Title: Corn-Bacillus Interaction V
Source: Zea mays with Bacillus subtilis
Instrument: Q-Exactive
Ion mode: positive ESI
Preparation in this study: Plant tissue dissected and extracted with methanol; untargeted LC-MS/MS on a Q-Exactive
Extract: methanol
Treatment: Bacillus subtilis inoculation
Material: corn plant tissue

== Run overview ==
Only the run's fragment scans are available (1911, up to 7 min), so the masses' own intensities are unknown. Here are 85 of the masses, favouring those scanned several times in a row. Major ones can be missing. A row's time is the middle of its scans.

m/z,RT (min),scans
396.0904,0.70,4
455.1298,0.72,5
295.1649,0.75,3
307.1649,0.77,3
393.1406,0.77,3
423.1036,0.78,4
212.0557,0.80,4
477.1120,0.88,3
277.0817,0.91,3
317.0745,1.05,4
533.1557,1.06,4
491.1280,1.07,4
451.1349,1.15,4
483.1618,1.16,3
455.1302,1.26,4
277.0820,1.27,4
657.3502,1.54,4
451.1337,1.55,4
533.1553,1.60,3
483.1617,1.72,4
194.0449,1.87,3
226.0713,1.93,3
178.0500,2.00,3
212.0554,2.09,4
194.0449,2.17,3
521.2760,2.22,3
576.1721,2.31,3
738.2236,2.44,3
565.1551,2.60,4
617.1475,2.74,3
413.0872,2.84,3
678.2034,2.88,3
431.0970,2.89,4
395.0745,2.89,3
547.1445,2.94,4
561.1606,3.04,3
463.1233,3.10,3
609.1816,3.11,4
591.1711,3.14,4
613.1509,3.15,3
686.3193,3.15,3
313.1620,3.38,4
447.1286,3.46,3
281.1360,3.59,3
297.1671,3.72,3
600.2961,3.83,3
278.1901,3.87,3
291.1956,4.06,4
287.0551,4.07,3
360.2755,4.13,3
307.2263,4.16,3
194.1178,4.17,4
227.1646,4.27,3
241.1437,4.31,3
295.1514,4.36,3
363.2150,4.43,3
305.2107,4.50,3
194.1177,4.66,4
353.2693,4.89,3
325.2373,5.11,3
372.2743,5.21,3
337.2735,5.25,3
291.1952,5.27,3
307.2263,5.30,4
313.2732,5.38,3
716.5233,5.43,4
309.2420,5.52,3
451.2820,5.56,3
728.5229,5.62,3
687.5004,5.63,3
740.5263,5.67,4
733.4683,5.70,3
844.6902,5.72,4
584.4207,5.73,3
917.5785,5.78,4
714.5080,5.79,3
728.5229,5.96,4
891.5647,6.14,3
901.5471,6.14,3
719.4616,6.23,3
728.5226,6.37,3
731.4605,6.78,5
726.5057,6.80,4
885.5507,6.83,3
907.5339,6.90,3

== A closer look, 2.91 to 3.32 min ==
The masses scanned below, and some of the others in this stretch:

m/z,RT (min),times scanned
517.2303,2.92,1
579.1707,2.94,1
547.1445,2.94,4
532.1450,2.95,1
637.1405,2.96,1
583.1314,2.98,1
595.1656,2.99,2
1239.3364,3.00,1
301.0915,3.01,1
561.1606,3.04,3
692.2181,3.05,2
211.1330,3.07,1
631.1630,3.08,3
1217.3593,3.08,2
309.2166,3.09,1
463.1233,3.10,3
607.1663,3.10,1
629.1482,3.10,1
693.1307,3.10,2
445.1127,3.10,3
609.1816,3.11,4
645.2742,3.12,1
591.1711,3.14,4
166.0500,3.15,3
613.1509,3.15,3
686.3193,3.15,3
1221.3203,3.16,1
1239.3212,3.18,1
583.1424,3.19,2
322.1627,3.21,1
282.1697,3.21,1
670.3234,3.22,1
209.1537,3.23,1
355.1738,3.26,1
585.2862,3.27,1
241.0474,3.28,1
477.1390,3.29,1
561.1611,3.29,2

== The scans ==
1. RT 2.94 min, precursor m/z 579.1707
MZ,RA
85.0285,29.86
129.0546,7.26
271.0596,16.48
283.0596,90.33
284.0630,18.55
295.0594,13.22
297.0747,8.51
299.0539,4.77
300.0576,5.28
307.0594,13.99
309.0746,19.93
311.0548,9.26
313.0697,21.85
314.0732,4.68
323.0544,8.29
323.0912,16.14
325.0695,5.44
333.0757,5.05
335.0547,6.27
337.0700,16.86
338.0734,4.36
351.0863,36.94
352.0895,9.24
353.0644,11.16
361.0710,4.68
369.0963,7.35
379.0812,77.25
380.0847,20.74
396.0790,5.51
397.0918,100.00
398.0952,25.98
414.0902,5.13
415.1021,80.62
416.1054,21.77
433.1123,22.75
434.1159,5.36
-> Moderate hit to isovitexin 2''-O-rhamnoside, CC1OC(OC2C(c3c(O)cc4oc(-c5ccc(O)cc5)cc(=O)c4c3O)OC(CO)C(O)C2O)C(O)C(O)C1O; C27H30O14 as [M+H]+. The formula is firmer than the structure. Could also be Vitexin-2''-O-rhamnoside (CC1OC(OC2C(c3c(O)cc(O)c4c(=O)cc(-c5ccc(O)cc5)oc34)OC(CO)C(O)C2O)C(O)C(O)C1O). Compound class: Phenylpropanoids and polyketides / Flavonoids.
Peaks:
  m/z 85.0285 C4H5O2+
  m/z 129.0546 C6H9O3+
  m/z 271.0596 C15H11O5+
  m/z 283.0596 C16H11O5+
  m/z 295.0594 C17H11O5+
  m/z 297.0747 C17H13O5+
  m/z 307.0594 C18H11O5+
  m/z 309.0746 C18H13O5+
  m/z 313.0697 C17H13O6+
  m/z 323.0912 C19H15O5+
  m/z 325.0695 C18H13O6+
  m/z 337.0700 C19H13O6+
  m/z 351.0863 C20H15O6+
  m/z 397.0918 C21H17O8+
  m/z 415.1021 C21H19O9+
  m/z 433.1123 C21H21O10+

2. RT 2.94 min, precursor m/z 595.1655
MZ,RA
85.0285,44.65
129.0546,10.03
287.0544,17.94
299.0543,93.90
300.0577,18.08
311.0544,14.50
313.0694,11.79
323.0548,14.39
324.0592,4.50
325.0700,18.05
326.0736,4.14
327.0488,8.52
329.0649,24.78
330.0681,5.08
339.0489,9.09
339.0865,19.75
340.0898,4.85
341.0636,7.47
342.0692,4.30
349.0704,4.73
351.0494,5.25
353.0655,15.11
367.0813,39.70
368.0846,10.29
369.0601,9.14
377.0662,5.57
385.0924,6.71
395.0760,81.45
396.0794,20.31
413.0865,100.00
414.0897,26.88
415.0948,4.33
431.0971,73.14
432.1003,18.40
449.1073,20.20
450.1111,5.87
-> Ion formula C27H31O15+; adduct and structure open.
Peaks:
  m/z 85.0285 C4H5O2+
  m/z 129.0546 C6H9O3+
  m/z 287.0544 C15H11O6+
  m/z 299.0543 C16H11O6+
  m/z 311.0544 C17H11O6+
  m/z 313.0694 C17H13O6+
  m/z 323.0548 C18H11O6+
  m/z 325.0700 C18H13O6+
  m/z 327.0488 C17H11O7+
  m/z 329.0649 C17H13O7+
  m/z 339.0489 C18H11O7+
  m/z 339.0865 C19H15O6+
  m/z 353.0655 C19H13O7+
  m/z 367.0813 C20H15O7+
  m/z 369.0601 C19H13O8+
  m/z 385.0924 C20H17O8+
  m/z 413.0865 C21H17O9+
  m/z 431.0971 C21H19O10+
  m/z 449.1073 C21H21O11+

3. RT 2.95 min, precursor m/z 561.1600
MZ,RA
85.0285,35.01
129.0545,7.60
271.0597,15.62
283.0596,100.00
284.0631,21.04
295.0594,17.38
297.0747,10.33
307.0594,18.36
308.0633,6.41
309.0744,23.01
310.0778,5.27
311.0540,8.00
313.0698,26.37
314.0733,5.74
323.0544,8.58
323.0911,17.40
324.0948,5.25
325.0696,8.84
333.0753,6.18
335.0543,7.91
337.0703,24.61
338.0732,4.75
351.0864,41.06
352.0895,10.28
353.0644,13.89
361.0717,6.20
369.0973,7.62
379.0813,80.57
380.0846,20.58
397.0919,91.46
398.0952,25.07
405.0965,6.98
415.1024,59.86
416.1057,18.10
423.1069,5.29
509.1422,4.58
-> cassiaoccidentalin A, CC1OC(c2c(O)cc3oc(-c4ccc(O)cc4)cc(=O)c3c2O)C(OC2OC(C)C(O)C(O)C2O)C(=O)C1O or a close isomer (C27H28O13, [M+H]+). Likely class: Flavonoids.
Candidates for C27H28O13 [M+H]+, with the chance of each:
  17% cassiaoccidentalin A, CC1OC(c2c(O)cc3oc(-c4ccc(O)cc4)cc(=O)c3c2O)C(OC2OC(C)C(O)C(O)C2O)C(=O)C1O
  4% CC1OC(c2c(O)cc(O)c3c(=O)cc(-c4ccc(O)cc4)oc23)C(OC2OC(C)C(O)C(O)C2O)C(=O)C1O
  79% something else
Peaks:
  m/z 85.0285 C4H5O2+
  m/z 129.0545 C6H9O3+
  m/z 271.0597 C15H11O5+
  m/z 283.0596 C16H11O5+
  m/z 295.0594 C17H11O5+
  m/z 297.0747 C17H13O5+
  m/z 307.0594 C18H11O5+
  m/z 311.0540 C17H11O6+
  m/z 313.0698 C17H13O6+
  m/z 323.0544 C18H11O6+
  m/z 323.0911 C19H15O5+
  m/z 325.0696 C18H13O6+
  m/z 333.0753 C20H13O5+
  m/z 335.0543 C19H11O6+
  m/z 337.0703 C19H13O6+
  m/z 351.0864 C20H15O6+
  m/z 353.0644 C19H13O7+
  m/z 369.0973 C20H17O7+
  m/z 379.0813 C21H15O7+
  m/z 397.0919 C21H17O8+
  m/z 415.1024 C21H19O9+
  m/z 423.1069 C23H19O8+

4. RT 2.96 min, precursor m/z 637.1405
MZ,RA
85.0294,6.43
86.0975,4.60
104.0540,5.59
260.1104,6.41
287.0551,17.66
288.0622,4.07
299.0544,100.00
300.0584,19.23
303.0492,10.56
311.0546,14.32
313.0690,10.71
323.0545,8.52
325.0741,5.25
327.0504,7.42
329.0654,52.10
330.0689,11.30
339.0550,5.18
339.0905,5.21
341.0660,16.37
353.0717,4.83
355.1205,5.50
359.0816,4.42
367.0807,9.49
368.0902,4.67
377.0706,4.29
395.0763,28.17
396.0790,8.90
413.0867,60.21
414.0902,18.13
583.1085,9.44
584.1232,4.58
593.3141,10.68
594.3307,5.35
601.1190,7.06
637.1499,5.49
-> C28H29O17+; most likely C28H28O17 as [M+H]+. No structure assigned.
Peaks:
  m/z 85.0294 C4H5O2+
  m/z 287.0551 C15H11O6+
  m/z 299.0544 C16H11O6+
  m/z 303.0492 C15H11O7+
  m/z 311.0546 C17H11O6+
  m/z 323.0545 C18H11O6+
  m/z 327.0504 C17H11O7+
  m/z 329.0654 C17H13O7+
  m/z 339.0550 C11H15O12+
  m/z 341.0660 C18H13O7+
  m/z 353.0717 C12H17O12+
  m/z 359.0816 C11H19O13+
  m/z 367.0807 C20H15O7+
  m/z 377.0706 C14H17O12+
  m/z 395.0763 C21H15O8+
  m/z 413.0867 C21H17O9+
  m/z 583.1085 C28H23O14+ (3 H2O lost)
  m/z 601.1190 C28H25O15+ (2 H2O lost)

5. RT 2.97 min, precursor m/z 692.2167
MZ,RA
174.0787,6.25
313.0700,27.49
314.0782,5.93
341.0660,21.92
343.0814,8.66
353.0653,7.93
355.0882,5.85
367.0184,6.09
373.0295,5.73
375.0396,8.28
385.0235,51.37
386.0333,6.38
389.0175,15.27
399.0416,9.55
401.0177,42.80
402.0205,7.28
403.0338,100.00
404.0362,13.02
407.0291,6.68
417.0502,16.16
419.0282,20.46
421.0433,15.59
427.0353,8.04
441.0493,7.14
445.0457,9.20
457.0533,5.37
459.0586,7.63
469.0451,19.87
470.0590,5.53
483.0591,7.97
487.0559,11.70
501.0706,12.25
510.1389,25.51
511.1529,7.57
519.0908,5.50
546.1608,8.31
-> C32H38NO16+; most likely C32H37NO16 as [M+H]+. No structure assigned.

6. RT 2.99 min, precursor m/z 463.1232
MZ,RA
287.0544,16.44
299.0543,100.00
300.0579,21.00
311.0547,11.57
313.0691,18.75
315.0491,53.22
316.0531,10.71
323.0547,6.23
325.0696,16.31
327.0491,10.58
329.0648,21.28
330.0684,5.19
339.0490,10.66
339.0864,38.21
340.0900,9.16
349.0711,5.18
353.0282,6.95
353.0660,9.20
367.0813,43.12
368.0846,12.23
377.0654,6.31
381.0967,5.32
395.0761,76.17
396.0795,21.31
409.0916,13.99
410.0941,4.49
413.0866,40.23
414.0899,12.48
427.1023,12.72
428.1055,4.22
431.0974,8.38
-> Ion formula C22H23O11+; adduct and structure open.
Peaks:
  m/z 287.0544 C15H11O6+
  m/z 299.0543 C16H11O6+
  m/z 311.0547 C17H11O6+
  m/z 315.0491 C16H11O7+
  m/z 325.0696 C18H13O6+
  m/z 327.0491 C17H11O7+
  m/z 329.0648 C17H13O7+
  m/z 339.0864 C19H15O6+
  m/z 349.0711 C20H13O6+
  m/z 353.0660 C19H13O7+
  m/z 367.0813 C20H15O7+
  m/z 377.0654 C21H13O7+
  m/z 381.0967 C21H17O7+
  m/z 395.0761 C21H15O8+
  m/z 409.0916 C22H17O8+ (3 H2O lost)
  m/z 413.0866 C21H17O9+
  m/z 427.1023 C22H19O9+ (2 H2O lost)
  m/z 431.0974 C21H19O10+ (CH4O lost)

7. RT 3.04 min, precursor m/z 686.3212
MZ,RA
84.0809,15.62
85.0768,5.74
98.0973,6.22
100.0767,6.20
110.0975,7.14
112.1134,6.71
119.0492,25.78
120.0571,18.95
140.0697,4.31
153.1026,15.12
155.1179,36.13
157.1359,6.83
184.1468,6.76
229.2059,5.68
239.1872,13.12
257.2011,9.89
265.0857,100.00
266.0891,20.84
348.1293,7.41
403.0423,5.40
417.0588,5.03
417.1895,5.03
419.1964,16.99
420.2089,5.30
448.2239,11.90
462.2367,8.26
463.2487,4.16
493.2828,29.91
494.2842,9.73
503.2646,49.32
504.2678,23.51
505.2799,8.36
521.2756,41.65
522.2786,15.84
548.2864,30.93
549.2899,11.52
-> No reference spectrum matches. No confident formula. Small ions: 155.1179 C8H15N2O+, 153.1026 C8H13N2O+, 85.0768 C4H9N2+, 84.0809 C5H10N+. Possible markers: 84.0809 (lysine or pipecolate immonium).

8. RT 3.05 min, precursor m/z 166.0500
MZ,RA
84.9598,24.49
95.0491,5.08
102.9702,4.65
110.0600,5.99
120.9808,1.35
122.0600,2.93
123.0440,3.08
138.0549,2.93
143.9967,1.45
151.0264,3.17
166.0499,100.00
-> Probably not a sample metabolite as such: calcium adduct ion, CaC2H12N3O3+.

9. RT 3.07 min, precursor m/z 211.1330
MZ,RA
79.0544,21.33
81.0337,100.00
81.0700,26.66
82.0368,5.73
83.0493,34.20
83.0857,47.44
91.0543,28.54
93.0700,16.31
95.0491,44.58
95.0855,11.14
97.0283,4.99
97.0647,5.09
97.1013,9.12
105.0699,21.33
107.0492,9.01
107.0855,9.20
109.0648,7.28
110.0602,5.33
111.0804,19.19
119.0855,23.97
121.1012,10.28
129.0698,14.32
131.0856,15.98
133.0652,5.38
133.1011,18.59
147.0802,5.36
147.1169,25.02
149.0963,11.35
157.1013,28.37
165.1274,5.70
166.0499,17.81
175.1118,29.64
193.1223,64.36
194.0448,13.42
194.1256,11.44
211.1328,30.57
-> Ion formula C12H19O3+; adduct and structure open.
Peaks:
  m/z 79.0544 C6H7+
  m/z 81.0337 C5H5O+
  m/z 81.0700 C6H9+
  m/z 83.0493 C5H7O+
  m/z 83.0857 C6H11+
  m/z 91.0543 C7H7+
  m/z 93.0700 C7H9+
  m/z 95.0491 C6H7O+
  m/z 95.0855 C7H11+
  m/z 97.0283 C5H5O2+
  m/z 97.0647 C6H9O+
  m/z 97.1013 C7H13+
  m/z 105.0699 C8H9+
  m/z 107.0492 C7H7O+
  m/z 107.0855 C8H11+
  m/z 109.0648 C7H9O+
  m/z 111.0804 C7H11O+
  m/z 119.0855 C9H11+ (C3H8O3 lost)
  m/z 121.1012 C9H13+ (C3H6O3 lost)
  m/z 129.0698 C10H9+
  m/z 131.0856 C10H11+
  m/z 133.0652 C9H9O+
  m/z 133.1011 C10H13+ (C2H6O3 lost)
  m/z 147.0802 C10H11O+
  m/z 147.1169 C11H15+ (CH2O2 + H2O lost)
  m/z 149.0963 C10H13O+ (C2H6O2 lost)
  m/z 157.1013 C12H13+ (3 H2O lost)
  m/z 165.1274 C11H17O+ (CH2O2 lost)
  m/z 175.1118 C12H15O+ (2 H2O lost)
  m/z 193.1223 C12H17O2+ (H2O lost)
  m/z 211.1328 C12H19O3+ precursor

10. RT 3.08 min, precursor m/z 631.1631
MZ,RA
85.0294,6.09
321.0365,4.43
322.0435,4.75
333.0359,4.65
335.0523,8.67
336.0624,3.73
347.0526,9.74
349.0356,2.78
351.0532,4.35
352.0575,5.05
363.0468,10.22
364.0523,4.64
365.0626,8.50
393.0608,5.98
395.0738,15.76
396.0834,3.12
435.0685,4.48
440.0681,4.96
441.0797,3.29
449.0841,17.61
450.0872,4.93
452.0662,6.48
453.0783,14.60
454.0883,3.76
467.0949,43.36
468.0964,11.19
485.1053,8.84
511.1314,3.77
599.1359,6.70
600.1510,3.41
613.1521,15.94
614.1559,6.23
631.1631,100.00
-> [M+Na]+ of C28H32O15; a weak lead is COc1cc2oc(-c3ccc(O)c(O)c3)cc(=O)c2c(O)c1C1OC(CO)C(O)C(O)C1OC1OC(C)C(O)C(O)C1O or something close to it.
Peaks:
  m/z 85.0294 C4H5O2+
  m/z 321.0365 C16H10NaO6+
  m/z 322.0435 C16H11NaO6+•
  m/z 333.0359 C17H10NaO6+
  m/z 335.0523 C17H12NaO6+
  m/z 347.0526 C18H12NaO6+
  m/z 351.0532 C10H16NaO12+
  m/z 352.0575 C19H12O7+•
  m/z 363.0468 C18H12NaO7+
  m/z 365.0626 C18H14NaO7+
  m/z 395.0738 C19H16NaO8+
  m/z 435.0685 C21H16NaO9+
  m/z 441.0797 C20H18NaO10+
  m/z 449.0841 C22H18NaO9+
  m/z 453.0783 C21H18NaO10+
  m/z 467.0949 C22H20NaO10+
  m/z 485.1053 C22H22NaO11+
  m/z 599.1359 C27H28NaO14+ (CH4O lost)
  m/z 613.1521 C28H30NaO14+ (H2O lost)
  m/z 631.1631 C28H32NaO15+ precursor

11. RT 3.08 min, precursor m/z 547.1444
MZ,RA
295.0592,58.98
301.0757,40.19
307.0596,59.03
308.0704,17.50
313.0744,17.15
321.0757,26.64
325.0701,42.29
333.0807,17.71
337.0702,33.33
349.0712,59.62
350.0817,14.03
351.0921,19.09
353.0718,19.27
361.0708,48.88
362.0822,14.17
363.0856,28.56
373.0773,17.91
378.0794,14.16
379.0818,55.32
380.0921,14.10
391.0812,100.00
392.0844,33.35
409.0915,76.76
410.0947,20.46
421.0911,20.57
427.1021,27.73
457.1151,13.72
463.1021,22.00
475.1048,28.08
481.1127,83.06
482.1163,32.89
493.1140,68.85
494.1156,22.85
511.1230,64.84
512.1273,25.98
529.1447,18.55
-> Ion formula C26H27O13+; adduct and structure open. Likely class: Flavonoids.
Peaks:
  m/z 295.0592 C17H11O5+
  m/z 301.0757 C9H17O11+
  m/z 307.0596 C18H11O5+
  m/z 321.0757 C19H13O5+
  m/z 325.0701 C18H13O6+
  m/z 333.0807 C13H17O10+
  m/z 337.0702 C19H13O6+
  m/z 349.0712 C20H13O6+
  m/z 351.0921 C13H19O11+
  m/z 353.0718 C12H17O12+
  m/z 363.0856 C21H15O6+
  m/z 373.0773 C15H17O11+
  m/z 378.0794 C14H18O12+•
  m/z 379.0818 C21H15O7+
  m/z 409.0915 C22H17O8+
  m/z 421.0911 C23H17O8+
  m/z 427.1021 C22H19O9+
  m/z 457.1151 C23H21O10+ (C3H6O3 lost)
  m/z 463.1021 C25H19O9+
  m/z 475.1048 C26H19O9+
  m/z 481.1127 C25H21O10+
  m/z 493.1140 C26H21O10+ (3 H2O lost)
  m/z 511.1230 C26H23O11+ (2 H2O lost)

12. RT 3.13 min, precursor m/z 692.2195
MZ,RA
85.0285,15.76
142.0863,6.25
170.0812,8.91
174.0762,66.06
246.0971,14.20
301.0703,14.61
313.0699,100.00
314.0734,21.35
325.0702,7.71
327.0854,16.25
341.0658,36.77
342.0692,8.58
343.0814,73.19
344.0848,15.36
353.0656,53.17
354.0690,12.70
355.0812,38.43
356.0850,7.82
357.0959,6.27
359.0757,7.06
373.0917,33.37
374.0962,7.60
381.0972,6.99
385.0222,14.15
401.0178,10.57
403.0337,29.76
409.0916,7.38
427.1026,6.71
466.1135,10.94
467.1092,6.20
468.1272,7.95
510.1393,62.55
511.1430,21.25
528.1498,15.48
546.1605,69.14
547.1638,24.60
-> C32H38NO16+; most likely C32H37NO16 as [M+H]+. No structure assigned.
Peaks:
  m/z 85.0285 C4H5O2+
  m/z 142.0863 C7H12NO2+
  m/z 170.0812 C8H12NO3+
  m/z 174.0762 C7H12NO4+
  m/z 246.0971 C10H16NO6+
  m/z 301.0703 C16H13O6+
  m/z 313.0699 C17H13O6+
  m/z 325.0702 C18H13O6+
  m/z 327.0854 C18H15O6+
  m/z 341.0658 C18H13O7+
  m/z 343.0814 C18H15O7+
  m/z 353.0656 C19H13O7+
  m/z 355.0812 C19H15O7+
  m/z 357.0959 C19H17O7+
  m/z 359.0757 C18H15O8+
  m/z 373.0917 C19H17O8+
  m/z 381.0972 C21H17O7+
  m/z 409.0916 C22H17O8+
  m/z 427.1026 C22H19O9+
  m/z 466.1135 C24H20NO9+
  m/z 510.1393 C26H24NO10+
  m/z 528.1498 C26H26NO11+
  m/z 546.1605 C26H28NO12+

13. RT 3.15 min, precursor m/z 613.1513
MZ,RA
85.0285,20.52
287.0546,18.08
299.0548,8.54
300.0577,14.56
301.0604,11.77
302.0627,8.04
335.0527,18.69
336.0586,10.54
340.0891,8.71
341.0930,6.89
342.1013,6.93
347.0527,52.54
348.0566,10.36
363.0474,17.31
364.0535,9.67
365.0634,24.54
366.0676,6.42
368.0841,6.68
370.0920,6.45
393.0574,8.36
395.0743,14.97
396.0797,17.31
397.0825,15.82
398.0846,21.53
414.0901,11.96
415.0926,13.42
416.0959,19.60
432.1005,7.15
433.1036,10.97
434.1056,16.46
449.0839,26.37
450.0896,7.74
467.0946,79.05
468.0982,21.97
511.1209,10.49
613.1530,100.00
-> C28H30NaO14+; most likely C28H30O14 as [M+Na]+. No structure assigned.
Peaks:
  m/z 85.0285 C4H5O2+
  m/z 287.0546 C15H11O6+
  m/z 299.0548 C16H11O6+
  m/z 302.0627 C12H14O9+•
  m/z 335.0527 C17H12NaO6+
  m/z 347.0527 C18H12NaO6+
  m/z 363.0474 C18H12NaO7+
  m/z 365.0634 C18H14NaO7+
  m/z 393.0574 C19H14NaO8+
  m/z 395.0743 C19H16NaO8+
  m/z 398.0846 C17H18O11+•
  m/z 416.0959 C17H20O12+•
  m/z 434.1056 C17H22O13+•
  m/z 449.0839 C22H18NaO9+
  m/z 467.0946 C22H20NaO10+
  m/z 511.1209 C24H24NaO11+
  m/z 613.1530 C28H30NaO14+ precursor

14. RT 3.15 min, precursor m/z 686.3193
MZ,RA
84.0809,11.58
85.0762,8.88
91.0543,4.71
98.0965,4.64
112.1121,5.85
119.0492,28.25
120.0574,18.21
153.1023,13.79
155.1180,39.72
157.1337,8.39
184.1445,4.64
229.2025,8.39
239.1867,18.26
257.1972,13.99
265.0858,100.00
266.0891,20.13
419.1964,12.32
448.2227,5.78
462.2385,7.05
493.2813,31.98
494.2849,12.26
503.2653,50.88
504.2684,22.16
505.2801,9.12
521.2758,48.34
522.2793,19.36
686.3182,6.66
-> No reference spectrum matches. Formula candidates: C38H48N5O3S2+ 0.17. Small ions: 157.1337 C8H17N2O+, 155.1180 C8H15N2O+, 153.1023 C8H13N2O+, 112.1121 C7H14N+, 85.0762 C4H9N2+, 84.0809 C5H10N+.

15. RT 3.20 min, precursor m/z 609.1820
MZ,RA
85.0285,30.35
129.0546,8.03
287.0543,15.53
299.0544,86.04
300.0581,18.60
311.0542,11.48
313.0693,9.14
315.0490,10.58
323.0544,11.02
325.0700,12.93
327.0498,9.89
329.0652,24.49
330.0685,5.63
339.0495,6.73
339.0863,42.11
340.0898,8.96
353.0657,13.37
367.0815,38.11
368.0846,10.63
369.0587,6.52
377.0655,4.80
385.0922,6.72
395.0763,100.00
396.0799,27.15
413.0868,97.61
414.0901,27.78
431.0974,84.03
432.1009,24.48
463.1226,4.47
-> Elutes with scan 10, and the two masses fit one molecule, C28H32O15, as [M+Na]+ there and [M+H]+ here. That would make the ion C28H33O15+.
Peaks:
  m/z 85.0285 C4H5O2+
  m/z 129.0546 C6H9O3+
  m/z 287.0543 C15H11O6+
  m/z 299.0544 C16H11O6+
  m/z 311.0542 C17H11O6+
  m/z 315.0490 C16H11O7+
  m/z 323.0544 C18H11O6+
  m/z 325.0700 C18H13O6+
  m/z 327.0498 C17H11O7+
  m/z 329.0652 C17H13O7+
  m/z 339.0495 C18H11O7+
  m/z 339.0863 C19H15O6+
  m/z 353.0657 C19H13O7+
  m/z 367.0815 C20H15O7+
  m/z 385.0922 C20H17O8+
  m/z 413.0868 C21H17O9+
  m/z 431.0974 C21H19O10+
  m/z 463.1226 C22H23O11+

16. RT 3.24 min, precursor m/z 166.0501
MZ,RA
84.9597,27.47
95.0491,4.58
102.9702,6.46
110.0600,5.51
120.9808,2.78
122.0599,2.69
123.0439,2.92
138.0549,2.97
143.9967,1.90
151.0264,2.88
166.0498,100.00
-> Probably not a sample metabolite as such: calcium adduct ion, CaC2H12N3O3+.

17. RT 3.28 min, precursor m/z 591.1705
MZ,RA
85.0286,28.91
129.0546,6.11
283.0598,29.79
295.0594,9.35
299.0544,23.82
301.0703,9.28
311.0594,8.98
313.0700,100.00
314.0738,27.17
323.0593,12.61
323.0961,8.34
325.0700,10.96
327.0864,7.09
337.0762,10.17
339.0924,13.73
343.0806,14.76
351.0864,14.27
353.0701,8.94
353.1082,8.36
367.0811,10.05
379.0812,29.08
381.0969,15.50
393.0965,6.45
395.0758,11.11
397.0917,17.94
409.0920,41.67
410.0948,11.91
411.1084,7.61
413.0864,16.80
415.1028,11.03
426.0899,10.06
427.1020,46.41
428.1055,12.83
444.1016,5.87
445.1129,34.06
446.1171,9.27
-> Appears at about the same time as scan 13, and the two masses fit one molecule, C28H30O14, as [M+Na]+ there and [M+H]+ here. That would make the ion C28H31O14+.
Peaks:
  m/z 85.0286 C4H5O2+
  m/z 129.0546 C6H9O3+
  m/z 283.0598 C16H11O5+
  m/z 295.0594 C17H11O5+
  m/z 299.0544 C16H11O6+
  m/z 301.0703 C16H13O6+
  m/z 313.0700 C17H13O6+
  m/z 323.0961 C12H19O10+
  m/z 325.0700 C18H13O6+
  m/z 327.0864 C18H15O6+
  m/z 337.0762 C12H17O11+
  m/z 339.0924 C12H19O11+
  m/z 343.0806 C18H15O7+
  m/z 351.0864 C20H15O6+
  m/z 353.0701 C12H17O12+
  m/z 353.1082 C13H21O11+
  m/z 367.0811 C20H15O7+
  m/z 379.0812 C21H15O7+
  m/z 381.0969 C21H17O7+
  m/z 393.0965 C22H17O7+
  m/z 395.0758 C21H15O8+
  m/z 397.0917 C21H17O8+
  m/z 409.0920 C22H17O8+
  m/z 411.1084 C22H19O8+
  m/z 413.0864 C21H17O9+
  m/z 415.1028 C21H19O9+
  m/z 427.1020 C22H19O9+
  m/z 445.1129 C22H21O10+

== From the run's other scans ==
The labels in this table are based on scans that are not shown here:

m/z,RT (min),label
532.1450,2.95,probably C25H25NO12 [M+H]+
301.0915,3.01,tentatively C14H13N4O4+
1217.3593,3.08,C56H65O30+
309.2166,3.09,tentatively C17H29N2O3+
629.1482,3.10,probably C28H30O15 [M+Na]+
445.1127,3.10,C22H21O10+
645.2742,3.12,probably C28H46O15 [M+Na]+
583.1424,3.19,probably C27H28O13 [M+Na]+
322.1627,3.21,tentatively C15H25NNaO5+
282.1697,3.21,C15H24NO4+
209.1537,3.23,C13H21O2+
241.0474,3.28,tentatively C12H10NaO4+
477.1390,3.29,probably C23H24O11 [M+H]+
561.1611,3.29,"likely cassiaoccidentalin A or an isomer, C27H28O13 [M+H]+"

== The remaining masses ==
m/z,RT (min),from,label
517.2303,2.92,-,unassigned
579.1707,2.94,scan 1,"tentatively isovitexin 2''-O-rhamnoside or an isomer, C27H30O14 [M+H]+"
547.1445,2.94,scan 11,C26H27O13+
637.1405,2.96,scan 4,probably C28H28O17 [M+H]+
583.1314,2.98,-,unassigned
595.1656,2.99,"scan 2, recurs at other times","C27H31O15+ (perhaps background, or a peak's tail)"
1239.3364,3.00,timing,probably [2M+Na]+ of the molecule that gives 631.1630 (C28H32O15)
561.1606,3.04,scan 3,"cassiaoccidentalin A or an isomer, C27H28O13 [M+H]+"
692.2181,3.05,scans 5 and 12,probably C32H37NO16 [M+H]+
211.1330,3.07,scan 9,C12H19O3+
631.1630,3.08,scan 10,"tentatively COc1cc2oc(-c3ccc(O)c(O)c3)cc(=O)c2c(O)c1C1OC(CO)C(O)C(O)C1OC1OC(C)C(O)C(O)C1O or an isomer, C28H32O15 [M+Na]+"
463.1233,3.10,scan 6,C22H23O11+
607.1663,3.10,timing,probably [M+H]+ of the molecule that gives 629.1482 (C28H30O15)
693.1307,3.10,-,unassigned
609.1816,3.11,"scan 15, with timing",probably [M+H]+ of the molecule that gives 631.1630 (C28H32O15)
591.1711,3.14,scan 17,probably C28H30O14 [M+H]+
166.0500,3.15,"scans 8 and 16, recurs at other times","probably a calcium adduct ion (perhaps background, or a peak's tail)"
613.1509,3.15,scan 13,probably C28H30O14 [M+Na]+
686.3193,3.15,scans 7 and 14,unassigned
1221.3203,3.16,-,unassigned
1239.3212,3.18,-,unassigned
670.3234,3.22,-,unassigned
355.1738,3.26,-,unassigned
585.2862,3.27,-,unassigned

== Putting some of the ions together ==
- At 3.08 min, 3 masses probably come from one molecule, tentatively COc1cc2oc(-c3ccc(O)c(O)c3)cc(=O)c2c(O)c1C1OC(CO)C(O)C(O)C1OC1OC(C)C(O)C(O)C1O or an isomer (C28H32O15): 631.1630 [M+Na]+, 609.1816 [M+H]+ and 1239.3364 [2M+Na]+.
- At 3.10 min, 2 masses probably come from one molecule, C28H30O15: 629.1482 [M+Na]+ and 607.1663 [M+H]+.